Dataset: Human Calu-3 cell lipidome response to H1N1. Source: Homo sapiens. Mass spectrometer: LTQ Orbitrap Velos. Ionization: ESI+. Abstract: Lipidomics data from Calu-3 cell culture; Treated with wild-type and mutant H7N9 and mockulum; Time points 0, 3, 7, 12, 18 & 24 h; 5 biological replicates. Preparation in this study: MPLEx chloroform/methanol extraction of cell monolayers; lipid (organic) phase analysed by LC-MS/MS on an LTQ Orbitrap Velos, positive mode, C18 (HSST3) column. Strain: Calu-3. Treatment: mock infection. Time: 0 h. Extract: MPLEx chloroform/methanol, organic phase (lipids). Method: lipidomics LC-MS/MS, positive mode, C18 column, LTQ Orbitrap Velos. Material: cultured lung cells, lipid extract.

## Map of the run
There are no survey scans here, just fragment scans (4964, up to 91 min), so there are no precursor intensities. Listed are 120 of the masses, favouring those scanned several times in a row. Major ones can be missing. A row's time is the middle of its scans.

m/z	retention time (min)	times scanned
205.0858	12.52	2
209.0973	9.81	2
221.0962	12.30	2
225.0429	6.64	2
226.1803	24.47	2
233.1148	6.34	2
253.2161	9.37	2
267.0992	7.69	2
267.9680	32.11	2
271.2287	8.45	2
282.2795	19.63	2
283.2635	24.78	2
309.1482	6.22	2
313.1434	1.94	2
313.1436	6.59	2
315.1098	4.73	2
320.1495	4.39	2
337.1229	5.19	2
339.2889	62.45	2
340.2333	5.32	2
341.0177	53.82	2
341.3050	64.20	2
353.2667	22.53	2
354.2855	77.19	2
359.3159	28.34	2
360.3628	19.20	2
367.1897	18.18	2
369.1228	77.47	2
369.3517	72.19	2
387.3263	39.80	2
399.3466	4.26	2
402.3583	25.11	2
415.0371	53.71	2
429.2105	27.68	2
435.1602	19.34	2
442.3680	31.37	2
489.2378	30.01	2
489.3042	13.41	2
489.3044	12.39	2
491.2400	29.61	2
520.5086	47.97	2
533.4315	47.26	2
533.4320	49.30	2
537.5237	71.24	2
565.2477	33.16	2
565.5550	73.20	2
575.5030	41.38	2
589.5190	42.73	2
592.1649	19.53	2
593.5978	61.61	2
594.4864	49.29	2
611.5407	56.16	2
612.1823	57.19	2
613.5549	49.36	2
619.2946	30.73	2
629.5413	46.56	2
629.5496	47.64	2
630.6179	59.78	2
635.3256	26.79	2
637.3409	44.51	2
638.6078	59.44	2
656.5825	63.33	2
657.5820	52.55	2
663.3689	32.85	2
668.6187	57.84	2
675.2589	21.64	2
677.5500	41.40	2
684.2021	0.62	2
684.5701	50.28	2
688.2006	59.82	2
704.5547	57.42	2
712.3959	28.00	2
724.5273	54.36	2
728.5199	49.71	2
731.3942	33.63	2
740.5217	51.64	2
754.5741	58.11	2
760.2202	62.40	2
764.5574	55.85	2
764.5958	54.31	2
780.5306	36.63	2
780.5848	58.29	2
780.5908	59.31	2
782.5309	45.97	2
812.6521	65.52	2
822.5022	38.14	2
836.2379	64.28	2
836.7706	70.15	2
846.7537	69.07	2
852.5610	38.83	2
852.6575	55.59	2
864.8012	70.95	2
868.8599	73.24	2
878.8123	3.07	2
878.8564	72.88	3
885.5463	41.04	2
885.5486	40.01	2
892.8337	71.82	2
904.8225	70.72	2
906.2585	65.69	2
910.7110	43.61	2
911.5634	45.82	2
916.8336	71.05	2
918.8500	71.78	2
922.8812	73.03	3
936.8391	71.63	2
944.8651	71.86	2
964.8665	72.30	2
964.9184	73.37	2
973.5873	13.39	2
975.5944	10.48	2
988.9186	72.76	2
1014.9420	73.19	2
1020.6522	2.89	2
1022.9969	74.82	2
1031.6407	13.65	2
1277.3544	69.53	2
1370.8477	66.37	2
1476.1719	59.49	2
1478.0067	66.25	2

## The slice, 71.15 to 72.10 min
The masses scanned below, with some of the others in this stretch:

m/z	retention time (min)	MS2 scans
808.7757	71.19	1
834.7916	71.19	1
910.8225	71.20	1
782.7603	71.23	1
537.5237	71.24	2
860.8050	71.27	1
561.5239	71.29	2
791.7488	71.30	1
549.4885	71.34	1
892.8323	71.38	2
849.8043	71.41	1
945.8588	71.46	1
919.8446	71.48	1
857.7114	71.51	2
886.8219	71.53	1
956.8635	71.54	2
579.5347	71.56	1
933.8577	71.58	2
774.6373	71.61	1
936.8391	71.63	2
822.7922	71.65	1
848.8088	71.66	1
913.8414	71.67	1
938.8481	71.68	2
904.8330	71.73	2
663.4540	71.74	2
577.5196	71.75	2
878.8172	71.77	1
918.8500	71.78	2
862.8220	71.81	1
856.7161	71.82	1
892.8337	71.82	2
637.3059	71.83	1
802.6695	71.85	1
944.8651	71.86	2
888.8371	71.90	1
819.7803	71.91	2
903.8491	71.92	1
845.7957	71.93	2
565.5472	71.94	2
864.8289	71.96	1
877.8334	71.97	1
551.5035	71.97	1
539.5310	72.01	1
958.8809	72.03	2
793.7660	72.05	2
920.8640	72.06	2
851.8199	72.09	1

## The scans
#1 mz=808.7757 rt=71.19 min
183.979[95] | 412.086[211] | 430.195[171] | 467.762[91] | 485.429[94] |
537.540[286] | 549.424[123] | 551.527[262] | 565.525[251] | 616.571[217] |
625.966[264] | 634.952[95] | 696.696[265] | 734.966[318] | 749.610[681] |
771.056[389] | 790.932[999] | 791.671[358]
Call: Tentative composition C51H102NO5+. A better scan would help confirm this.

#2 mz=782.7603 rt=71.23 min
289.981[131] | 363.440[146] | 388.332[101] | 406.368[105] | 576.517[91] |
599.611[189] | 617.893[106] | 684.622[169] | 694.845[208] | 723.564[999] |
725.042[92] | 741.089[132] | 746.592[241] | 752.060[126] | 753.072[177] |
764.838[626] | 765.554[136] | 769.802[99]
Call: Tentative composition C49H100NO5+. A better scan would help confirm this.

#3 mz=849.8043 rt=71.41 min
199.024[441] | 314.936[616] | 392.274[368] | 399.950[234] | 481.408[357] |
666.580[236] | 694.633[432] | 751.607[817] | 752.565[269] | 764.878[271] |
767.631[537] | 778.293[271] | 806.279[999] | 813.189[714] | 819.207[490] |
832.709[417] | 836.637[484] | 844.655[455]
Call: Tentative composition C53H105N2O5+. This ion alone may not settle the call.

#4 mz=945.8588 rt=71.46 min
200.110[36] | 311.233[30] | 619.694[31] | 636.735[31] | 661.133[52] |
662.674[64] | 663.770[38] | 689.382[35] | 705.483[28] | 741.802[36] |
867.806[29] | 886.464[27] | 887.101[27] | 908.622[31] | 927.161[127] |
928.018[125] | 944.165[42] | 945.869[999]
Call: Tentative composition C59H113N2O6+. This ion alone may not settle the call.

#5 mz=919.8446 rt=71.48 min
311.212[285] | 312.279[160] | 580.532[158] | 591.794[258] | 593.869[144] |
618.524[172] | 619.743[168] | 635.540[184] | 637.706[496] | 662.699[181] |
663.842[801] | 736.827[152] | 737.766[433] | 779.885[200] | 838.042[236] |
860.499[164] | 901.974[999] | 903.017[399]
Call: Tentative composition C57H111N2O6+. This ion alone may not settle the call.

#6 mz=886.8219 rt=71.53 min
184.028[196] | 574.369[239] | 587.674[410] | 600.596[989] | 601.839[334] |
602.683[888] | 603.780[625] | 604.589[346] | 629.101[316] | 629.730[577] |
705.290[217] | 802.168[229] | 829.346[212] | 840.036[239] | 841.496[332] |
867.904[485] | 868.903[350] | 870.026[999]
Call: Tentative composition C57H108NO5+. This ion alone may not settle the call.

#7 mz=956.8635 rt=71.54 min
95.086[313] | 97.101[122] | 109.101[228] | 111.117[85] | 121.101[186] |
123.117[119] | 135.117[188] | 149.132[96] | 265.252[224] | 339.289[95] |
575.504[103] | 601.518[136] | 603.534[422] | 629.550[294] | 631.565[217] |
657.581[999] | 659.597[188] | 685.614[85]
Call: triacylglycerol; TG 58:4; C61H110O6; [M+NH4]+. Only the total of carbons and double bonds is known.
Assigned peaks:
- m/z 685.614 C45H81O4+
- m/z 659.597 C43H79O4+
- m/z 657.581 C43H77O4+
- m/z 631.565 C41H75O4+
- m/z 629.550 C41H73O4+
- m/z 603.534 C39H71O4+
- m/z 601.518 C39H69O4+
- m/z 575.504 C37H67O4+
- m/z 339.289 C21H39O3+
- m/z 265.252 C18H33O+
- m/z 149.132 C11H17+
- m/z 135.117 C10H15+
- m/z 123.117 C9H15+
- m/z 121.101 C9H13+
- m/z 111.117 C8H15+
- m/z 109.101 C8H13+
- m/z 97.101 C7H13+
- m/z 95.086 C7H11+

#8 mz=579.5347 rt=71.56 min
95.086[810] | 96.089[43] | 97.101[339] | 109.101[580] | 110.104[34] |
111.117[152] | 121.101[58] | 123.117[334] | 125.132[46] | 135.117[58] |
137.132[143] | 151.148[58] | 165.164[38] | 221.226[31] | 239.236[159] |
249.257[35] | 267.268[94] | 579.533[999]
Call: Tentative composition C37H71O4+.
Assigned peaks:
- m/z 579.533 C37H71O4+ precursor
- m/z 267.268 C18H35O+
- m/z 249.257 C18H33+
- m/z 239.236 C16H31O+
- m/z 165.164 C12H21+
- m/z 151.148 C11H19+
- m/z 137.132 C10H17+
- m/z 135.117 C10H15+
- m/z 125.132 C9H17+
- m/z 123.117 C9H15+
- m/z 121.101 C9H13+
- m/z 111.117 C8H15+
- m/z 109.101 C8H13+
- m/z 97.101 C7H13+
- m/z 95.086 C7H11+

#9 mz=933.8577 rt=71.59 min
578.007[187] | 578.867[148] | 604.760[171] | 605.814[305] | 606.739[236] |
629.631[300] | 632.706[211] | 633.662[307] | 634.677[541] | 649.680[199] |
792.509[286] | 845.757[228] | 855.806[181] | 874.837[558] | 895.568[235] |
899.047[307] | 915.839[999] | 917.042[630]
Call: Tentative composition C58H113N2O6+. This ion alone may not settle the call.

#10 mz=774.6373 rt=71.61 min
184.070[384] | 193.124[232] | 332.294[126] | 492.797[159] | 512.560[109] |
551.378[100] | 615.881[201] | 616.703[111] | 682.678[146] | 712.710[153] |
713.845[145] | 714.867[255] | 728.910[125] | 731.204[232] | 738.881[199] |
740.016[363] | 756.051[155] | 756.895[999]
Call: Tentative composition C44H89NO7P+.

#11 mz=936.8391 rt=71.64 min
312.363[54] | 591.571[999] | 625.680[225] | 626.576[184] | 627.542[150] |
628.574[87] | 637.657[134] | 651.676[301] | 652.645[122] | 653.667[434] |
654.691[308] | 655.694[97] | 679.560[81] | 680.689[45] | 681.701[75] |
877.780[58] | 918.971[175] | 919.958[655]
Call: Tentative composition C61H110NO5+.

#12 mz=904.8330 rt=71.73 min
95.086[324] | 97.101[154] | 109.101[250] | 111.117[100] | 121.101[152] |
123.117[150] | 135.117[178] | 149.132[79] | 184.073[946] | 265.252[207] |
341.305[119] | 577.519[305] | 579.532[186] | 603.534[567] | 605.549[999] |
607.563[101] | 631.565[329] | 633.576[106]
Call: Level 3: TG 54:2 | C57H106O6 | [M+NH4]+. Sum composition; the individual chains are not resolved.
Assigned peaks:
- m/z 631.565 C41H75O4+
- m/z 607.563 C39H75O4+
- m/z 605.549 C39H73O4+
- m/z 603.534 C39H71O4+
- m/z 579.532 C37H71O4+
- m/z 577.519 C37H69O4+
- m/z 341.305 C21H41O3+
- m/z 265.252 C18H33O+
- m/z 149.132 C11H17+
- m/z 135.117 C10H15+
- m/z 123.117 C9H15+
- m/z 121.101 C9H13+
- m/z 111.117 C8H15+
- m/z 109.101 C8H13+
- m/z 97.101 C7H13+
- m/z 95.086 C7H11+

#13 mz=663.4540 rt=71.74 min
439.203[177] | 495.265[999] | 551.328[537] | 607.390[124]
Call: Level 2: Tris(2,4-di-tert-butylphenyl)phosphate | C42H63O4P | [M+H]+ | CC(C)(C)c1ccc(OP(=O)(Oc2ccc(C(C)(C)C)cc2C(C)(C)C)Oc2ccc(C(C)(C)C)cc2C(C)(C)C)c(C(C)(C)C)c1. Belongs to Organic acids and derivatives / Organic phosphoric acids and derivatives.
Assigned peaks:
- m/z 607.390 C38H56O4P+ (C4H8 lost)
- m/z 551.328 C34H48O4P+
- m/z 495.265 C30H40O4P+
- m/z 439.203 C26H32O4P+

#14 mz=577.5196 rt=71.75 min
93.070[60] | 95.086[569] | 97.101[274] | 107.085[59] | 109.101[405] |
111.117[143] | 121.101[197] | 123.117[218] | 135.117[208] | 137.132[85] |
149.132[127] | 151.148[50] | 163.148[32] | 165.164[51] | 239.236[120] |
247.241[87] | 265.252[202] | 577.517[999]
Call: The ion is C37H69O4+.
Assigned peaks:
- m/z 577.517 C37H69O4+ precursor
- m/z 265.252 C18H33O+
- m/z 247.241 C18H31+
- m/z 239.236 C16H31O+
- m/z 165.164 C12H21+
- m/z 163.148 C12H19+
- m/z 151.148 C11H19+
- m/z 149.132 C11H17+
- m/z 137.132 C10H17+
- m/z 135.117 C10H15+
- m/z 123.117 C9H15+
- m/z 121.101 C9H13+
- m/z 111.117 C8H15+
- m/z 109.101 C8H13+
- m/z 107.085 C8H11+
- m/z 97.101 C7H13+
- m/z 95.086 C7H11+
- m/z 93.070 C7H9+

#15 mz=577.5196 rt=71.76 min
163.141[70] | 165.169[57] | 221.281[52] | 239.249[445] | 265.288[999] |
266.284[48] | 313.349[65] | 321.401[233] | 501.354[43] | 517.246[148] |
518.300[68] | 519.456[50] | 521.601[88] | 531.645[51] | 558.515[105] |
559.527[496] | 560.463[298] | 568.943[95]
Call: Tentative composition C37H69O4+.

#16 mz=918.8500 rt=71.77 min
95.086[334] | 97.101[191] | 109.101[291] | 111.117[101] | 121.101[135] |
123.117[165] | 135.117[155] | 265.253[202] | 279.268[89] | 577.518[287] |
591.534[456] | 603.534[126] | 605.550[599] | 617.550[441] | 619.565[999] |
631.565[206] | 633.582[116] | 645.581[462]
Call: Lipid: TG 55:2 (C58H108O6, [M+NH4]+). Only the total of carbons and double bonds is known.
Assigned peaks:
- m/z 645.581 C42H77O4+
- m/z 633.582 C41H77O4+
- m/z 631.565 C41H75O4+
- m/z 619.565 C40H75O4+
- m/z 617.550 C40H73O4+
- m/z 605.550 C39H73O4+
- m/z 603.534 C39H71O4+
- m/z 591.534 C38H71O4+
- m/z 577.518 C37H69O4+
- m/z 279.268 C19H35O+
- m/z 265.253 C18H33O+
- m/z 135.117 C10H15+
- m/z 123.117 C9H15+
- m/z 121.101 C9H13+
- m/z 111.117 C8H15+
- m/z 109.101 C8H13+
- m/z 97.101 C7H13+
- m/z 95.086 C7H11+

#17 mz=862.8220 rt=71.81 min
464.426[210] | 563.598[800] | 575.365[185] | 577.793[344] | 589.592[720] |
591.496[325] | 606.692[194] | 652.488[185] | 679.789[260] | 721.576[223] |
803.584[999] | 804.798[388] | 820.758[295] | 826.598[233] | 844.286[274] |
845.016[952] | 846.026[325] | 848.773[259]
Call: Tentative composition C55H108NO5+. This ion alone may not settle the call.

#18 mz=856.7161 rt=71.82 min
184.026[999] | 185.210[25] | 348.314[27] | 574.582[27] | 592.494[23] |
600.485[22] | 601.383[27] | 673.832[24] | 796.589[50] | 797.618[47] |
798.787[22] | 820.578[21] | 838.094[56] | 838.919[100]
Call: Tentative composition C50H99NO7P+. A better scan would help confirm this.

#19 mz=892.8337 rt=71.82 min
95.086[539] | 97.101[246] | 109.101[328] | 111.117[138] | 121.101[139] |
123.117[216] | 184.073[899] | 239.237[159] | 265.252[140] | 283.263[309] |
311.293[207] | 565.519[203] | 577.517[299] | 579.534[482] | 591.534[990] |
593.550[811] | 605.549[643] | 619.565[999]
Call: [M+NH4]+ of TG 53:1, C56H106O6 (rule-based lipid annotation). Only the total of carbons and double bonds is known.
Assigned peaks:
- m/z 619.565 C40H75O4+
- m/z 605.549 C39H73O4+
- m/z 593.550 C38H73O4+
- m/z 591.534 C38H71O4+
- m/z 579.534 C37H71O4+
- m/z 577.517 C37H69O4+
- m/z 565.519 C36H69O4+
- m/z 311.293 C20H39O2+
- m/z 283.263 C18H35O2+
- m/z 265.252 C18H33O+
- m/z 239.237 C16H31O+
- m/z 123.117 C9H15+
- m/z 121.101 C9H13+
- m/z 111.117 C8H15+
- m/z 109.101 C8H13+
- m/z 97.101 C7H13+
- m/z 95.086 C7H11+

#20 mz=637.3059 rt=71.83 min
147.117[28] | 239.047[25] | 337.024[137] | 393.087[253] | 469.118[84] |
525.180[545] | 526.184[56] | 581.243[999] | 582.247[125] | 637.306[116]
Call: Tentative composition C33H51O8P2+.
Possible structures for C33H50O8P2 [M+H]+ (probability):
- CC(C)(C)c1ccc(OP2(=O)OCC3(CO2)COP(=O)(Oc2ccc(C(C)(C)C)cc2C(C)(C)C)OC3)c(C(C)(C)C)c1: 29%
- something else: 71%
Assigned peaks:
- m/z 637.306 C33H51O8P2+ precursor
- m/z 581.243 C29H43O8P2+ (C4H8 lost)
- m/z 525.180 C25H35O8P2+
- m/z 469.118 C21H27O8P2+
- m/z 393.087 C15H23O8P2+
- m/z 337.024 C11H15O8P2+

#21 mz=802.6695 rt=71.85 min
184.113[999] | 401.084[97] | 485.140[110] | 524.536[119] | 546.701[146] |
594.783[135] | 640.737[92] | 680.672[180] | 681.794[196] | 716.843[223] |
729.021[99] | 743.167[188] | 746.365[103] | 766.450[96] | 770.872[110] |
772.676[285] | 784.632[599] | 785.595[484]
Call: The ion is C46H93NO7P+. A better scan would help confirm this.

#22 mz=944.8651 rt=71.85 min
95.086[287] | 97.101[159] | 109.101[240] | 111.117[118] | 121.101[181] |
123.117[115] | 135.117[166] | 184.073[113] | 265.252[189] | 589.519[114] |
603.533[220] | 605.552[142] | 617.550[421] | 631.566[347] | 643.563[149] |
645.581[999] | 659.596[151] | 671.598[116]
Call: Level 3: TG 57:3 | C60H110O6 | [M+NH4]+.
Assigned peaks:
- m/z 671.598 C44H79O4+
- m/z 659.596 C43H79O4+
- m/z 645.581 C42H77O4+
- m/z 643.563 C42H75O4+
- m/z 631.566 C41H75O4+
- m/z 617.550 C40H73O4+
- m/z 605.552 C39H73O4+
- m/z 603.533 C39H71O4+
- m/z 589.519 C38H69O4+
- m/z 265.252 C18H33O+
- m/z 135.117 C10H15+
- m/z 123.117 C9H15+
- m/z 121.101 C9H13+
- m/z 111.117 C8H15+
- m/z 109.101 C8H13+
- m/z 97.101 C7H13+
- m/z 95.086 C7H11+

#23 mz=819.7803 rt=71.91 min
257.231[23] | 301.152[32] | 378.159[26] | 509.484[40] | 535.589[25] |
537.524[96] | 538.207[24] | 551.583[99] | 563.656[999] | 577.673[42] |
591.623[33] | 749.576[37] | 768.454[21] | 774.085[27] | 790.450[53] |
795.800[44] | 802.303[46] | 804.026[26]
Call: Tentative composition C53H103O5+.

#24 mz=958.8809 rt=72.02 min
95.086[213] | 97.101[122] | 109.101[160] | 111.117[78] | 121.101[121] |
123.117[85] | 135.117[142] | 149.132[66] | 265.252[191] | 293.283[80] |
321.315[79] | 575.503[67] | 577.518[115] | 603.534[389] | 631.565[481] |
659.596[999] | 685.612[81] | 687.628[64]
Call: Lipid: TG 58:3 (C61H112O6, [M+NH4]+).
Assigned peaks:
- m/z 687.628 C45H83O4+
- m/z 685.612 C45H81O4+
- m/z 659.596 C43H79O4+
- m/z 631.565 C41H75O4+
- m/z 603.534 C39H71O4+
- m/z 577.518 C37H69O4+
- m/z 575.503 C37H67O4+
- m/z 321.315 C22H41O+
- m/z 293.283 C20H37O+
- m/z 265.252 C18H33O+
- m/z 149.132 C11H17+
- m/z 135.117 C10H15+
- m/z 123.117 C9H15+
- m/z 121.101 C9H13+
- m/z 111.117 C8H15+
- m/z 109.101 C8H13+
- m/z 97.101 C7H13+
- m/z 95.086 C7H11+

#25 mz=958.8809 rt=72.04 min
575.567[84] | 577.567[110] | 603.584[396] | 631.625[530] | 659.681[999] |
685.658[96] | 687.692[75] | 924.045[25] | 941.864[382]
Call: Tentative composition C61H116NO6+.

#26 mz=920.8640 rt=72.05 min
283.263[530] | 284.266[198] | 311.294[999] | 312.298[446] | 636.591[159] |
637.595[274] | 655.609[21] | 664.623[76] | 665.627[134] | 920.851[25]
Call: The ion is C58H114NO6+.
Assigned peaks:
- m/z 664.623 C42H82NO4+
- m/z 636.591 C40H78NO4+
- m/z 311.294 C20H39O2+
- m/z 283.263 C18H35O2+

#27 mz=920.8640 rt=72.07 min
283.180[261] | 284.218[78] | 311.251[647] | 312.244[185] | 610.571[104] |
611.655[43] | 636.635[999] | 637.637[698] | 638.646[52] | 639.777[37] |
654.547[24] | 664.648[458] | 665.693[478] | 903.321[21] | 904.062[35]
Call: Tentative composition C58H114NO6+.

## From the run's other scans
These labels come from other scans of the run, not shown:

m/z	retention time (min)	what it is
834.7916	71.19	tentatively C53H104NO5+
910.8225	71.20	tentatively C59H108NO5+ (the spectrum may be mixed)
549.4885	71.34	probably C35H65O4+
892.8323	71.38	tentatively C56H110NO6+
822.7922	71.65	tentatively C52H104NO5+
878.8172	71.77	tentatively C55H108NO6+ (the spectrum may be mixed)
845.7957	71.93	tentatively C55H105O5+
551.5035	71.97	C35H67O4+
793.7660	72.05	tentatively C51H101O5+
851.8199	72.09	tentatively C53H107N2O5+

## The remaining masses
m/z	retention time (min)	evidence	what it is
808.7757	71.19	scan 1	tentatively C51H102NO5+
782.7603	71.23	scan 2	tentatively C49H100NO5+
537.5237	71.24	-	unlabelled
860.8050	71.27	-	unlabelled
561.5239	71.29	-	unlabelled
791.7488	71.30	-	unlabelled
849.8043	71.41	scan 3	tentatively C53H105N2O5+
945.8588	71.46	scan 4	tentatively C59H113N2O6+
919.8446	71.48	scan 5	tentatively C57H111N2O6+
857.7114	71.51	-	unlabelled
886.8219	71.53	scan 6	tentatively C57H108NO5+
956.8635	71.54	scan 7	TG 58:4, C61H110O6 [M+NH4]+
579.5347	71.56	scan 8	tentatively C37H71O4+
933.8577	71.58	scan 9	tentatively C58H113N2O6+
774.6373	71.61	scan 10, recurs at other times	tentatively C44H89NO7P+ (perhaps background, or a peak's tail)
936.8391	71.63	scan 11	tentatively C61H110NO5+
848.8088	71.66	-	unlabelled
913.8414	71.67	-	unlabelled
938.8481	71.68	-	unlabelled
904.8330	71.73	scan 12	TG 54:2, C57H106O6 [M+NH4]+
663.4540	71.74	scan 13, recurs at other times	putatively Tris(2,4-di-tert-butylphenyl)phosphate, C42H63O4P [M+H]+, usually a lab contaminant (perhaps background, or a peak's tail)
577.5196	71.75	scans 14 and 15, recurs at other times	C37H69O4+ (perhaps background, or a peak's tail)
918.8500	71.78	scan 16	TG 55:2, C58H108O6 [M+NH4]+
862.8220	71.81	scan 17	tentatively C55H108NO5+
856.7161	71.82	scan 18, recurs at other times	tentatively C50H99NO7P+ (perhaps background, or a peak's tail)
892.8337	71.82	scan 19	TG 53:1, C56H106O6 [M+NH4]+
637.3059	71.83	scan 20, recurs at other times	tentatively C33H51O8P2+ (perhaps background, or a peak's tail)
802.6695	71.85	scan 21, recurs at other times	probably C46H93NO7P+ (perhaps background, or a peak's tail)
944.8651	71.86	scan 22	TG 57:3, C60H110O6 [M+NH4]+
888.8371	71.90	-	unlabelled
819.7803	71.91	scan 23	tentatively C53H103O5+
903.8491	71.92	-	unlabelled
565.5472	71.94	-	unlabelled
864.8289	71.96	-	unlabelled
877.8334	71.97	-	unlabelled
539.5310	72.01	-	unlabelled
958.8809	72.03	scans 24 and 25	TG 58:3, C61H112O6 [M+NH4]+
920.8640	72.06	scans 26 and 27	C58H114NO6+